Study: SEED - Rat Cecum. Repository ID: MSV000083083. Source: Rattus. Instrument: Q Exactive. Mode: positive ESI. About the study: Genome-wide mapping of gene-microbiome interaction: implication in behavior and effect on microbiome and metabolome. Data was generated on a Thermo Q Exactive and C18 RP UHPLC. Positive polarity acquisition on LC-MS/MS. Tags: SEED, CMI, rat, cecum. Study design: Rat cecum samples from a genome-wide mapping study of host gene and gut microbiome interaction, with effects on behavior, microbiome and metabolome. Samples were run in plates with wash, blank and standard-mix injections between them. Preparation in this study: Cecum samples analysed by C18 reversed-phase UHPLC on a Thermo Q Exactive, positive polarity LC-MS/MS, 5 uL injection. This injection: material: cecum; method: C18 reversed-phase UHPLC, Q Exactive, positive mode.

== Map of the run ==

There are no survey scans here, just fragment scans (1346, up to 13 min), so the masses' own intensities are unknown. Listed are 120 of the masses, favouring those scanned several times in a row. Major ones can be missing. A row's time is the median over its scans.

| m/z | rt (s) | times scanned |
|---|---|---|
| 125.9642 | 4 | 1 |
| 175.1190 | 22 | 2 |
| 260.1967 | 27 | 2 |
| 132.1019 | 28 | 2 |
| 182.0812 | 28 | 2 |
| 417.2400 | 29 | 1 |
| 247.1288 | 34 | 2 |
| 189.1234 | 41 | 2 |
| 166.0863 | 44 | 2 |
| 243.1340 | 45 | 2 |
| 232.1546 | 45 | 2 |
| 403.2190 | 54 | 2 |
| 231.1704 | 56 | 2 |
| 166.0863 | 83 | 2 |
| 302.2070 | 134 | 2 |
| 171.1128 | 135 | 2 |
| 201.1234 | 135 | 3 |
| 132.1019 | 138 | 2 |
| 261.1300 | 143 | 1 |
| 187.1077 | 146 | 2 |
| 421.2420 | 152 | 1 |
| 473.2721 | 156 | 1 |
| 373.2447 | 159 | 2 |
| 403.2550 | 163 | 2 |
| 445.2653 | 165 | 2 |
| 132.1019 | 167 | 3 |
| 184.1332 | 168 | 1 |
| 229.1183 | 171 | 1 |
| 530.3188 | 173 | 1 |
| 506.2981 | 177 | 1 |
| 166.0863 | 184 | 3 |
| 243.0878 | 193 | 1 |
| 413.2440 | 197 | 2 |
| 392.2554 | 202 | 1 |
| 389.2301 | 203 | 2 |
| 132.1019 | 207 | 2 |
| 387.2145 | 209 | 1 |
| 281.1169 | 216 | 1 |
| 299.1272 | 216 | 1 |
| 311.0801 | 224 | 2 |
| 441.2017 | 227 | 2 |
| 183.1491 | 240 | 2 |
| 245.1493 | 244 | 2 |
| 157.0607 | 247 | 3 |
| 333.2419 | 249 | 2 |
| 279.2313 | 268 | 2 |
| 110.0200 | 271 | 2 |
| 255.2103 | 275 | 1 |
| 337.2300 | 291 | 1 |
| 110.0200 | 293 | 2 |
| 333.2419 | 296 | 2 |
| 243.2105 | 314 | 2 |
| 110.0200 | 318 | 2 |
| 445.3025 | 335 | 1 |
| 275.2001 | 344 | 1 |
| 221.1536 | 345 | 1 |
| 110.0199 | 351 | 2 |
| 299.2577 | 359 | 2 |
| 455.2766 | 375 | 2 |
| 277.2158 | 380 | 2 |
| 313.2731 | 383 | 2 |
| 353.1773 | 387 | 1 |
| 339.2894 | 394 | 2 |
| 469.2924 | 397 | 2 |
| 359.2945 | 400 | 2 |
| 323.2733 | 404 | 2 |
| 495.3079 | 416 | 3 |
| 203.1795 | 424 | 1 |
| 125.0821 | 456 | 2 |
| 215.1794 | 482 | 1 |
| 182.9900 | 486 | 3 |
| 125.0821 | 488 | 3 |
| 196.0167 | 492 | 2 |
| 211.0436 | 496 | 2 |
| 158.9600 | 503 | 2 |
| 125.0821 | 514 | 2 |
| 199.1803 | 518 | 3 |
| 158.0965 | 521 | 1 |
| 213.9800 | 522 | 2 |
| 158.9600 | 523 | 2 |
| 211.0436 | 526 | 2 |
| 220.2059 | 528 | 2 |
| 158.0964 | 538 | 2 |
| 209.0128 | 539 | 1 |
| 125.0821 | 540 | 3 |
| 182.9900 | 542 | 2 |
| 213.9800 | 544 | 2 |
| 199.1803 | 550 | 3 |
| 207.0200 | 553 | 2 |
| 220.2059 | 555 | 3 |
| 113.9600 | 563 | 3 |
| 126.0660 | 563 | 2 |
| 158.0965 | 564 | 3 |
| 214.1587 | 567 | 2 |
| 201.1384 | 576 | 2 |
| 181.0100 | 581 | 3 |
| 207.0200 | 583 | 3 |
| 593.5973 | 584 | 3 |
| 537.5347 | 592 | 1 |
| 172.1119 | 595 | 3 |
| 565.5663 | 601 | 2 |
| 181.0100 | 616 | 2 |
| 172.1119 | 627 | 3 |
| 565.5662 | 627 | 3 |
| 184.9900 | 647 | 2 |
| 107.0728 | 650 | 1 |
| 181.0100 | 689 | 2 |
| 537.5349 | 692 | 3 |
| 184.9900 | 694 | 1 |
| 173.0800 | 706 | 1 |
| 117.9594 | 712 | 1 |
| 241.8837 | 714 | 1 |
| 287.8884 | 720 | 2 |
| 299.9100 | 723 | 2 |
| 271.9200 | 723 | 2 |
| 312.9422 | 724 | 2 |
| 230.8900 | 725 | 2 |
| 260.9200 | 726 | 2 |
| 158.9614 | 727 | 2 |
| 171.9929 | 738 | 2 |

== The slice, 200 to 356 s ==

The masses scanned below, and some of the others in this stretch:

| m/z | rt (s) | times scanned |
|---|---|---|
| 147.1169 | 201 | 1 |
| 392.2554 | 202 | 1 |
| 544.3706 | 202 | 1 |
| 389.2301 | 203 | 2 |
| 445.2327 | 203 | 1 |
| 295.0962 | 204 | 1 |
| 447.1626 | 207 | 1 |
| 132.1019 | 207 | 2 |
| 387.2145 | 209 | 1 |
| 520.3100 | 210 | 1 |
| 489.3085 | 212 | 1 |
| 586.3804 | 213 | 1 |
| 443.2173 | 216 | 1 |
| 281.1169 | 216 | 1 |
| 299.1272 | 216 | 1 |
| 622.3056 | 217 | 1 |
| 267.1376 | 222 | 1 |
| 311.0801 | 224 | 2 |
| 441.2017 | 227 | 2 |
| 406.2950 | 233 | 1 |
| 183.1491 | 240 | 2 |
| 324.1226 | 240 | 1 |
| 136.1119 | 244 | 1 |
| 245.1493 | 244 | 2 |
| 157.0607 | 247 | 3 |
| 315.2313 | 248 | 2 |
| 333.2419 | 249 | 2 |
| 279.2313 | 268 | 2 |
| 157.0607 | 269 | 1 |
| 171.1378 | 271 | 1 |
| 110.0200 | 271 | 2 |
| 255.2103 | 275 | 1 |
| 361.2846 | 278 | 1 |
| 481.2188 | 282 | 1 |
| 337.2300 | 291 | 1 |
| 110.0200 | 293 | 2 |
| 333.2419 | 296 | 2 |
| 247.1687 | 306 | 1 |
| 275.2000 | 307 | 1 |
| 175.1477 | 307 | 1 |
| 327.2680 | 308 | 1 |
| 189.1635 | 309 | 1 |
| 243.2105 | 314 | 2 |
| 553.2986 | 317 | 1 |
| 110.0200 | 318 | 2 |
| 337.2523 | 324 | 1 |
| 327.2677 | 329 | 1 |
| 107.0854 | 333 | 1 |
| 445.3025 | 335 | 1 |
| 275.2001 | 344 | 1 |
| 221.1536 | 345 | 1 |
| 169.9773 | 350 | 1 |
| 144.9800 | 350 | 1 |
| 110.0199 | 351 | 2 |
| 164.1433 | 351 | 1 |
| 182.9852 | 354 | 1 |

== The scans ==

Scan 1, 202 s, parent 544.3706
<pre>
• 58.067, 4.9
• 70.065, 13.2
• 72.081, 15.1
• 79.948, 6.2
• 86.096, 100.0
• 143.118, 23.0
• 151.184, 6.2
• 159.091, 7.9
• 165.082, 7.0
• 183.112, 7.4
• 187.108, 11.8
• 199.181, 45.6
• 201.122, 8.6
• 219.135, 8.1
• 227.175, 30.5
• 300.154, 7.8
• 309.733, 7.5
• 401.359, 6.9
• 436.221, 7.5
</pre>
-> Fragments with one fitting formula: 159.091 C10H11N2+, 143.118 C7H15N2O+, 86.096 C5H12N+, 72.081 C4H10N+, 70.065 C4H8N+. Possible markers: 86.096 (leucine or isoleucine immonium).

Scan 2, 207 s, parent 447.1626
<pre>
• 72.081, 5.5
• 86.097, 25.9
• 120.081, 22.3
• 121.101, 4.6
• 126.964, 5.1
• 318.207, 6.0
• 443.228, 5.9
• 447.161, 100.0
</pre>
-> Fragments with one fitting formula: 121.101 C9H13+, 120.081 C8H10N+, 86.097 C5H12N+, 72.081 C4H10N+. Possible markers: 120.081 (phenylalanine immonium), 86.097 (leucine or isoleucine immonium).

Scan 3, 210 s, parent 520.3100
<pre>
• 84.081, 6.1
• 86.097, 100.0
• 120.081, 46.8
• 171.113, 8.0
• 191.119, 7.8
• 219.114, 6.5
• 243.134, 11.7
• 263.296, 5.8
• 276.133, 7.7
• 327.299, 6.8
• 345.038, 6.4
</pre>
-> Best ion formula, uncertain: C26H42N5O6+. Estimated probability 0.70.
Annotated peaks: 243.134 C11H19N2O4+; 191.119 C11H15N2O+; 171.113 C8H15N2O2+; 120.081 C8H10N+; 86.097 C5H12N+; 84.081 C5H10N+

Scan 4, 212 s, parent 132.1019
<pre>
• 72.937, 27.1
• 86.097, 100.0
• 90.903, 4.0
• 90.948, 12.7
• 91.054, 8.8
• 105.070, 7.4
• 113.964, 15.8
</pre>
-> C6H14NO2+; most likely C6H13NO2 as [M+H]+. No structure assigned. Estimated probability 0.95. Class: Carboxylic acids and derivatives.
Ranked candidates for C6H13NO2 [M+H]+: 49% Isoleucine, CCC(C)C(N)C(=O)O; 6% Leucine, CC(C)CC(N)C(=O)O; 45% something else
Annotated peaks: 86.097 C5H12N+ (CH2O2 lost)

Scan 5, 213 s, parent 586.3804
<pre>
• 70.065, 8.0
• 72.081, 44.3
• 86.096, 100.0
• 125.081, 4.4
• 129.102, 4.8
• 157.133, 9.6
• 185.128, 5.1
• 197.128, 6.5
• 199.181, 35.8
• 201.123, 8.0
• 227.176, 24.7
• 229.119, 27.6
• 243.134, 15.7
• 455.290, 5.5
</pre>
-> C28H52N5O8+; most likely C28H51N5O8 as [M+H]+. No structure assigned. Estimated probability 0.86.
Annotated peaks: 455.290 C27H39N2O4+; 243.134 C11H19N2O4+; 229.119 C10H17N2O4+; 227.176 C12H23N2O2+; 201.123 C9H17N2O3+; 199.181 C11H23N2O+; 197.128 C10H17N2O2+; 185.128 C9H17N2O2+; 157.133 C8H17N2O+; 129.102 C6H13N2O+; 86.096 C5H12N+; 72.081 C4H10N+; 70.065 C4H8N+

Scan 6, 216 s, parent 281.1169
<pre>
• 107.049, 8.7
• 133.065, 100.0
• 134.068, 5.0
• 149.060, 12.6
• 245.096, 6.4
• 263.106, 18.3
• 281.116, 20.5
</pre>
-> Ion formula C18H17O3+; adduct and structure open. Estimated probability 0.98. Class: Furanoid lignans.
Annotated peaks: 281.116 C18H17O3+ (precursor); 263.106 C18H15O2+ (H2O lost); 245.096 C18H13O+ (2 H2O lost); 149.060 C9H9O2+; 133.065 C9H9O+; 107.049 C7H7O+

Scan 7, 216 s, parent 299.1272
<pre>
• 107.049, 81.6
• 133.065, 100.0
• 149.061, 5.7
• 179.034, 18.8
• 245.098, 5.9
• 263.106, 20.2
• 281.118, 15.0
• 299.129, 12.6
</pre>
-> Level 2: Enterolactone | C18H18O4 | [M+H]+ | C1(Cc2cccc(O)c2)C(=O)OCC1Cc1cccc(O)c1 Isomers are not excluded. (Lignans, neolignans and related compounds > Furanoid lignans).
Annotated peaks: 299.129 C18H19O4+ (precursor); 281.118 C18H17O3+ (H2O lost); 263.106 C18H15O2+ (2 H2O lost); 149.061 C9H9O2+; 133.065 C9H9O+; 107.049 C7H7O+ from *Cc1cccc(O)c1

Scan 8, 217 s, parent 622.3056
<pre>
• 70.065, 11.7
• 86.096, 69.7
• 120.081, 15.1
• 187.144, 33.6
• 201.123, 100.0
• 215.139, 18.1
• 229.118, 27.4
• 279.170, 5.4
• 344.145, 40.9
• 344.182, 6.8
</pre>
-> C29H44N5O10+; most likely C29H43N5O10 as [M+H]+. No structure assigned. Estimated probability 0.73.
Annotated peaks: 344.182 C15H26N3O6+; 344.145 C14H22N3O7+; 279.170 C15H23N2O3+; 229.118 C10H17N2O4+; 215.139 C10H19N2O3+; 201.123 C9H17N2O3+; 187.144 C9H19N2O2+; 120.081 C8H10N+; 86.096 C5H12N+; 70.065 C4H8N+

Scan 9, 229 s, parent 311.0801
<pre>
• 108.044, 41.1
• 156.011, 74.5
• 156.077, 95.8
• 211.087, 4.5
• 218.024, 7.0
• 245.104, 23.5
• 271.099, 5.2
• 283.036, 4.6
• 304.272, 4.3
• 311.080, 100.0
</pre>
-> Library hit: Sulfadimethoxine; C12H14N4O4S; [M+H]+; COc1cc(NS(=O)(=O)c2ccc(N)cc2)nc(OC)n1. Regioisomers cannot be ruled out by MS2.
Annotated peaks: 311.080 C12H15N4O4S+ (precursor); 245.104 C12H13N4O2+ (H2O2S lost); 218.024 C6H8N3O4S+ from *S(=O)(=O)Nc1cc(OC)nc(OC)n1; 156.077 C6H10N3O2+ from *Nc1cc(OC)nc(OC)n1; 156.011 C6H6NO2S+ from *S(=O)(=O)c1ccc(N)cc1; 108.044 C6H6NO+

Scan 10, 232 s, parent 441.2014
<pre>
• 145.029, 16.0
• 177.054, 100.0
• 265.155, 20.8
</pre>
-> Diferuloyl putrescine, COc1cc(C=CC(=O)NCCCCNC(=O)C=Cc2ccc(O)c(OC)c2)ccc1O; C24H28N2O6, [M+H]+. No standard was run. Estimated probability 0.93. Class: Cinnamic acids and derivatives.
Ranked candidates for C24H28N2O6 [M+H]+: 93% Diferuloyl putrescine, COc1cc(C=CC(=O)NCCCCNC(=O)C=Cc2ccc(O)c(OC)c2)ccc1O; 7% something else
Annotated peaks: 265.155 C14H21N2O3+ from *NCCCCNC(=O)C=Cc1ccc(O)c(OC)c1; 177.054 C10H9O3+ feruloyl acylium; 145.029 C9H5O2+

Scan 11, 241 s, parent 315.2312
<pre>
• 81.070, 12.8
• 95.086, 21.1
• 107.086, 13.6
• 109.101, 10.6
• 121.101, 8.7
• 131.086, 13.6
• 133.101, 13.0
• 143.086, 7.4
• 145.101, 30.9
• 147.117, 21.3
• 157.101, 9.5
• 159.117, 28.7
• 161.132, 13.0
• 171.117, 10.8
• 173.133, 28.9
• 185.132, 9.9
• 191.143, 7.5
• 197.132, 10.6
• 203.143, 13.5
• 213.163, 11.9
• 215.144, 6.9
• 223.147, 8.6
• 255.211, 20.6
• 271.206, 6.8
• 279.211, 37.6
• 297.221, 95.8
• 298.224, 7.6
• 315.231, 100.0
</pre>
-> Ion formula C21H31O2+; adduct and structure open. Estimated probability 1.00. Class: Steroids and steroid derivatives.
Annotated peaks: 315.231 C21H31O2+ (precursor); 297.221 C21H29O+ (H2O lost); 279.211 C21H27+ (2 H2O lost); 271.206 C19H27O+ (C2H4O lost); 255.211 C19H27+ (C2H4O2 lost); 215.144 C15H19O+; 213.163 C16H21+; 203.143 C14H19O+; 197.132 C15H17+; 191.143 C13H19O+; 185.132 C14H17+; 173.133 C13H17+; 171.117 C13H15+; 161.132 C12H17+; 159.117 C12H15+; 157.101 C12H13+; 147.117 C11H15+; 145.101 C11H13+; 143.086 C11H11+; 133.101 C10H13+; 131.086 C10H11+; 121.101 C9H13+; 109.101 C8H13+; 107.086 C8H11+; 95.086 C7H11+; 81.070 C6H9+

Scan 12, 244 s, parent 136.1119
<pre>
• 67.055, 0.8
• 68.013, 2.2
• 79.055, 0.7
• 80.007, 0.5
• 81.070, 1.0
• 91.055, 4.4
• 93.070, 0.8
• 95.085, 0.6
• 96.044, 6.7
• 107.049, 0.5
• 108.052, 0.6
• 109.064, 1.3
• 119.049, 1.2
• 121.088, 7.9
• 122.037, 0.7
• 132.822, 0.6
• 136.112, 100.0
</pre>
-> Ion formula C9H14N+; adduct and structure open. Estimated probability 0.99.
Annotated peaks: 136.112 C9H14N+ (precursor); 121.088 C8H11N+•; 95.085 C7H11+ (C2H3N lost); 93.070 C7H9+ (C2H5N lost); 91.055 C7H7+ (C2H7N lost); 81.070 C6H9+ (C3H5N lost); 79.055 C6H7+ (C3H7N lost); 67.055 C5H7+ (C4H7N lost)

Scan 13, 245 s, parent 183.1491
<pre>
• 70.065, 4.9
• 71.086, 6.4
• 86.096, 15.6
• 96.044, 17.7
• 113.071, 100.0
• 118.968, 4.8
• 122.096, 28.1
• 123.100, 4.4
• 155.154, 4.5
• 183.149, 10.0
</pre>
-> Ion formula C10H19N2O+; adduct and structure open. Estimated probability 0.99.
Annotated peaks: 183.149 C10H19N2O+ (precursor); 155.154 C9H19N2+ (CO lost); 122.096 C8H12N+ (C2H7NO lost); 113.071 C5H9N2O+ (C5H10 lost); 96.044 C5H6NO+ (C5H13N lost); 86.096 C5H12N+ (C5H7NO lost); 71.086 C5H11+; 70.065 C4H8N+

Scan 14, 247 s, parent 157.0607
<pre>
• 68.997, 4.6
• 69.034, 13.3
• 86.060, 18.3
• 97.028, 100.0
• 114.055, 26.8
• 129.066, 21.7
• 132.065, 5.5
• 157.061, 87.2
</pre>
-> Ion formula C6H9N2O3+; adduct and structure open. Estimated probability 1.00. Class: Diazines. Possibly formed in the source.
Annotated peaks: 157.061 C6H9N2O3+ (precursor); 129.066 C5H9N2O2+ (CO lost); 114.055 C5H8NO2+ (HNCO lost); 97.028 C5H5O2+ (CH4N2O lost); 86.060 C4H8NO+ (C2HNO2 lost); 69.034 C4H5O+ (C2H4N2O2 lost); 68.997 C3HO2+ (C3H8N2O lost)

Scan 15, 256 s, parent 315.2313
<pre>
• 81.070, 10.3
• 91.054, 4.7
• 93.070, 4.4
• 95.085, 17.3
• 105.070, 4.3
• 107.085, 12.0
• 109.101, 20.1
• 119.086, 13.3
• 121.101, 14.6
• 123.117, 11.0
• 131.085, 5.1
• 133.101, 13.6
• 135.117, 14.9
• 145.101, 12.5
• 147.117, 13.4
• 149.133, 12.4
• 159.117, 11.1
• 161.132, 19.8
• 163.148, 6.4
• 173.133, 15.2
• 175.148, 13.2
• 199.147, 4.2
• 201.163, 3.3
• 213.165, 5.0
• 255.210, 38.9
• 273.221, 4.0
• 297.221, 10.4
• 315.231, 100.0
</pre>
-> Ion formula C21H31O2+; adduct and structure open. Estimated probability 1.00.
Annotated peaks: 315.231 C21H31O2+ (precursor); 297.221 C21H29O+ (H2O lost); 273.221 C19H29O+ (C2H2O lost); 255.210 C19H27+ (C2H4O2 lost); 175.148 C13H19+; 173.133 C13H17+; 163.148 C12H19+; 161.132 C12H17+; 159.117 C12H15+; 149.133 C11H17+; 147.117 C11H15+; 145.101 C11H13+; 135.117 C10H15+; 133.101 C10H13+; 131.085 C10H11+; 123.117 C9H15+; 121.101 C9H13+; 119.086 C9H11+; 109.101 C8H13+; 107.085 C8H11+; 105.070 C8H9+; 95.085 C7H11+; 93.070 C7H9+; 91.054 C7H7+; 81.070 C6H9+

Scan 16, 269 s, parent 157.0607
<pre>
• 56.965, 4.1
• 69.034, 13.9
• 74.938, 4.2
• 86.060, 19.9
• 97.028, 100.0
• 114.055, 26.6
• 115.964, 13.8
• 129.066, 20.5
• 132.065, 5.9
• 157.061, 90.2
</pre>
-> Ion formula C6H9N2O3+; adduct and structure open. Estimated probability 1.00. Class: Diazines. Possibly formed in the source.
Annotated peaks: 157.061 C6H9N2O3+ (precursor); 129.066 C5H9N2O2+ (CO lost); 114.055 C5H8NO2+ (HNCO lost); 97.028 C5H5O2+ (CH4N2O lost); 86.060 C4H8NO+ (C2HNO2 lost); 69.034 C4H5O+ (C2H4N2O2 lost)

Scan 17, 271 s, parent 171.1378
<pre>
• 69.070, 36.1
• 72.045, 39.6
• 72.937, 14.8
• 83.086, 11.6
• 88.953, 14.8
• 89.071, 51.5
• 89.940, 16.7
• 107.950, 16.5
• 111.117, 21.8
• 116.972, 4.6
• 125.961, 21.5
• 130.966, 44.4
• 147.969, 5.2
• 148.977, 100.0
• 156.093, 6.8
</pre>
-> Ion formula C10H19O2+; adduct and structure open. This scan alone may not settle the call. Much of the strong signal is not assigned to this ion.

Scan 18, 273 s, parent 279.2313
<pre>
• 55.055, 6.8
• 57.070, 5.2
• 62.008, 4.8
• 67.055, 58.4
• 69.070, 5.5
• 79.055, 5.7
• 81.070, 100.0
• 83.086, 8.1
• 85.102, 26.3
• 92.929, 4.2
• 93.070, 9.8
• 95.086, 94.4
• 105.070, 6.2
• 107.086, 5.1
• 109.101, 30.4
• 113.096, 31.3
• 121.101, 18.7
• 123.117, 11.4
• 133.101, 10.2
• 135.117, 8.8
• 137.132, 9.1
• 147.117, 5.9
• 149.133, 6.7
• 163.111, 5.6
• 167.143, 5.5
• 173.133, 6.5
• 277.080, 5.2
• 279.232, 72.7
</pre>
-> Ion formula C18H31O2+; adduct and structure open. Estimated probability 1.00. Class: Fatty Acyls.
Annotated peaks: 279.232 C18H31O2+ (precursor); 167.143 C11H19O+; 163.111 C11H15O+; 149.133 C11H17+; 147.117 C11H15+; 137.132 C10H17+; 135.117 C10H15+; 133.101 C10H13+; 123.117 C9H15+; 121.101 C9H13+; 113.096 C7H13O+; 109.101 C8H13+; 107.086 C8H11+; 105.070 C8H9+; 95.086 C7H11+; 93.070 C7H9+; 85.102 C6H13+; 83.086 C6H11+; 81.070 C6H9+; 79.055 C6H7+; 69.070 C5H9+; 67.055 C5H7+; 57.070 C4H9+; 55.055 C4H7+

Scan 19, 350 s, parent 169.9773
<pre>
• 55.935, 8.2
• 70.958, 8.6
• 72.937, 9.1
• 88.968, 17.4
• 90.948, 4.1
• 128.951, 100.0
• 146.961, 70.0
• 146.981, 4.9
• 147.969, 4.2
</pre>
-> Likely inorganic or metal-containing ion. Estimated probability 0.80.

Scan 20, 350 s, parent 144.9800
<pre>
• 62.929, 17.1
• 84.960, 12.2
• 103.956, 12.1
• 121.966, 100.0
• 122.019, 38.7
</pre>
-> Likely inorganic or metal-containing ion. Estimated probability 0.80.

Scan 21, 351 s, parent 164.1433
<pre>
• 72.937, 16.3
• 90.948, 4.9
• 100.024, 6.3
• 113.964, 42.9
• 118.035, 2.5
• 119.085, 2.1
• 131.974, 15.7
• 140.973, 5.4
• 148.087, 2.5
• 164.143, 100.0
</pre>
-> Likely inorganic or metal-containing ion. This scan alone may not settle the call. Estimated probability 0.78.

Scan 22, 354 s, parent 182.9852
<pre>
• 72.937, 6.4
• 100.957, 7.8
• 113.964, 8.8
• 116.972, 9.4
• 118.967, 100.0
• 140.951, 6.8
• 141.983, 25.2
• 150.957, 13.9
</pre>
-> Likely inorganic or metal-containing ion. Estimated probability 0.80.

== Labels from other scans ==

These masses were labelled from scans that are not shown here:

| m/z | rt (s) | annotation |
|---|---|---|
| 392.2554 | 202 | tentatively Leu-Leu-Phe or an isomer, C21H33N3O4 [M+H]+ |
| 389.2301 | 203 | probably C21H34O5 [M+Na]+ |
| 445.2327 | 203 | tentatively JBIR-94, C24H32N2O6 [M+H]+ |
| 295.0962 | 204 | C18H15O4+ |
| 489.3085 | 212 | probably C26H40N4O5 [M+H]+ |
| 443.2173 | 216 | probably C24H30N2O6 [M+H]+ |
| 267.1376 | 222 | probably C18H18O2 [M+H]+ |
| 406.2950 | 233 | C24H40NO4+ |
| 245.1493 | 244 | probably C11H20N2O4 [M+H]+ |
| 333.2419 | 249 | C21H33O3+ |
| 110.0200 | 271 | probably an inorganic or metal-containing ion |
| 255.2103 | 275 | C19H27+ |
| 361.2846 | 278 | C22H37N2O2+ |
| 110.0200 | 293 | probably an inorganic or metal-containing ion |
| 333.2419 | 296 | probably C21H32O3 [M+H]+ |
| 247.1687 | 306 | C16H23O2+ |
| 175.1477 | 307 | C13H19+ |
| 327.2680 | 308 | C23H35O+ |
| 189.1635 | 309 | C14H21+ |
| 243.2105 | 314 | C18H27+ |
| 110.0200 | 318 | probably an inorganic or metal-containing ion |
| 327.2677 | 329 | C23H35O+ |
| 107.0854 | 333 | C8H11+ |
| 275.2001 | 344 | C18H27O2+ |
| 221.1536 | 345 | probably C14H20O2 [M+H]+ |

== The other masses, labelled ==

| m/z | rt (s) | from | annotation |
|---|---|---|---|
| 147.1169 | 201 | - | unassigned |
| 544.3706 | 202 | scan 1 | unassigned |
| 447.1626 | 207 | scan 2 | unassigned |
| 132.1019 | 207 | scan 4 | probably C6H13NO2 [M+H]+ |
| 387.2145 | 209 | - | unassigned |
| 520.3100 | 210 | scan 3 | tentatively C26H42N5O6+ |
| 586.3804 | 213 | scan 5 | probably C28H51N5O8 [M+H]+ |
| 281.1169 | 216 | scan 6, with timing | probably [M+H-H2O]+ of the molecule that gives 299.1272 (putatively Enterolactone) |
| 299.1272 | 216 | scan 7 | putatively Enterolactone, C18H18O4 [M+H]+ |
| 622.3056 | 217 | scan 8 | probably C29H43N5O10 [M+H]+ |
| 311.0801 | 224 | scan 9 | putatively Sulfadimethoxine, C12H14N4O4S [M+H]+, often an added standard |
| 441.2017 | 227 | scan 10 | Diferuloyl putrescine, C24H28N2O6 [M+H]+ |
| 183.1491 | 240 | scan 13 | C10H19N2O+ |
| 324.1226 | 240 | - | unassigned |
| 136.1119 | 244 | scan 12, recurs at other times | C9H14N+ (perhaps background, or a peak's tail) |
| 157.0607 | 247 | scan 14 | C6H9N2O3+ |
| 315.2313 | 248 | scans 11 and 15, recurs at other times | C21H31O2+ (perhaps background, or a peak's tail) |
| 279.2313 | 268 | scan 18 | C18H31O2+ |
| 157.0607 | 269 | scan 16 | C6H9N2O3+ |
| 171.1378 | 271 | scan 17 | probably C10H19O2+ (the spectrum may be mixed) |
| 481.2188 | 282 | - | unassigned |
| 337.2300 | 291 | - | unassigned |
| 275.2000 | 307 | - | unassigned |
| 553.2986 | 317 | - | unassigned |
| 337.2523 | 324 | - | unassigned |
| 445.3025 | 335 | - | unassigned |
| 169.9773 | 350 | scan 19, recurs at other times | probably an inorganic or metal-containing ion (perhaps background, or a peak's tail) |
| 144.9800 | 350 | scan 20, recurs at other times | probably an inorganic or metal-containing ion (perhaps background, or a peak's tail) |
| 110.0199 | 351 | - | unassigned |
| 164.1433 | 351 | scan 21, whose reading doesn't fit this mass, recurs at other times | unassigned (perhaps background, or a peak's tail) |
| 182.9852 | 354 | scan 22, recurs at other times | probably an inorganic or metal-containing ion (perhaps background, or a peak's tail) |

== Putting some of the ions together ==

- At 216 s, 2 masses probably come from one molecule, putatively Enterolactone (C18H18O4): 299.1272 [M+H]+ and 281.1169 [M+H-H2O]+.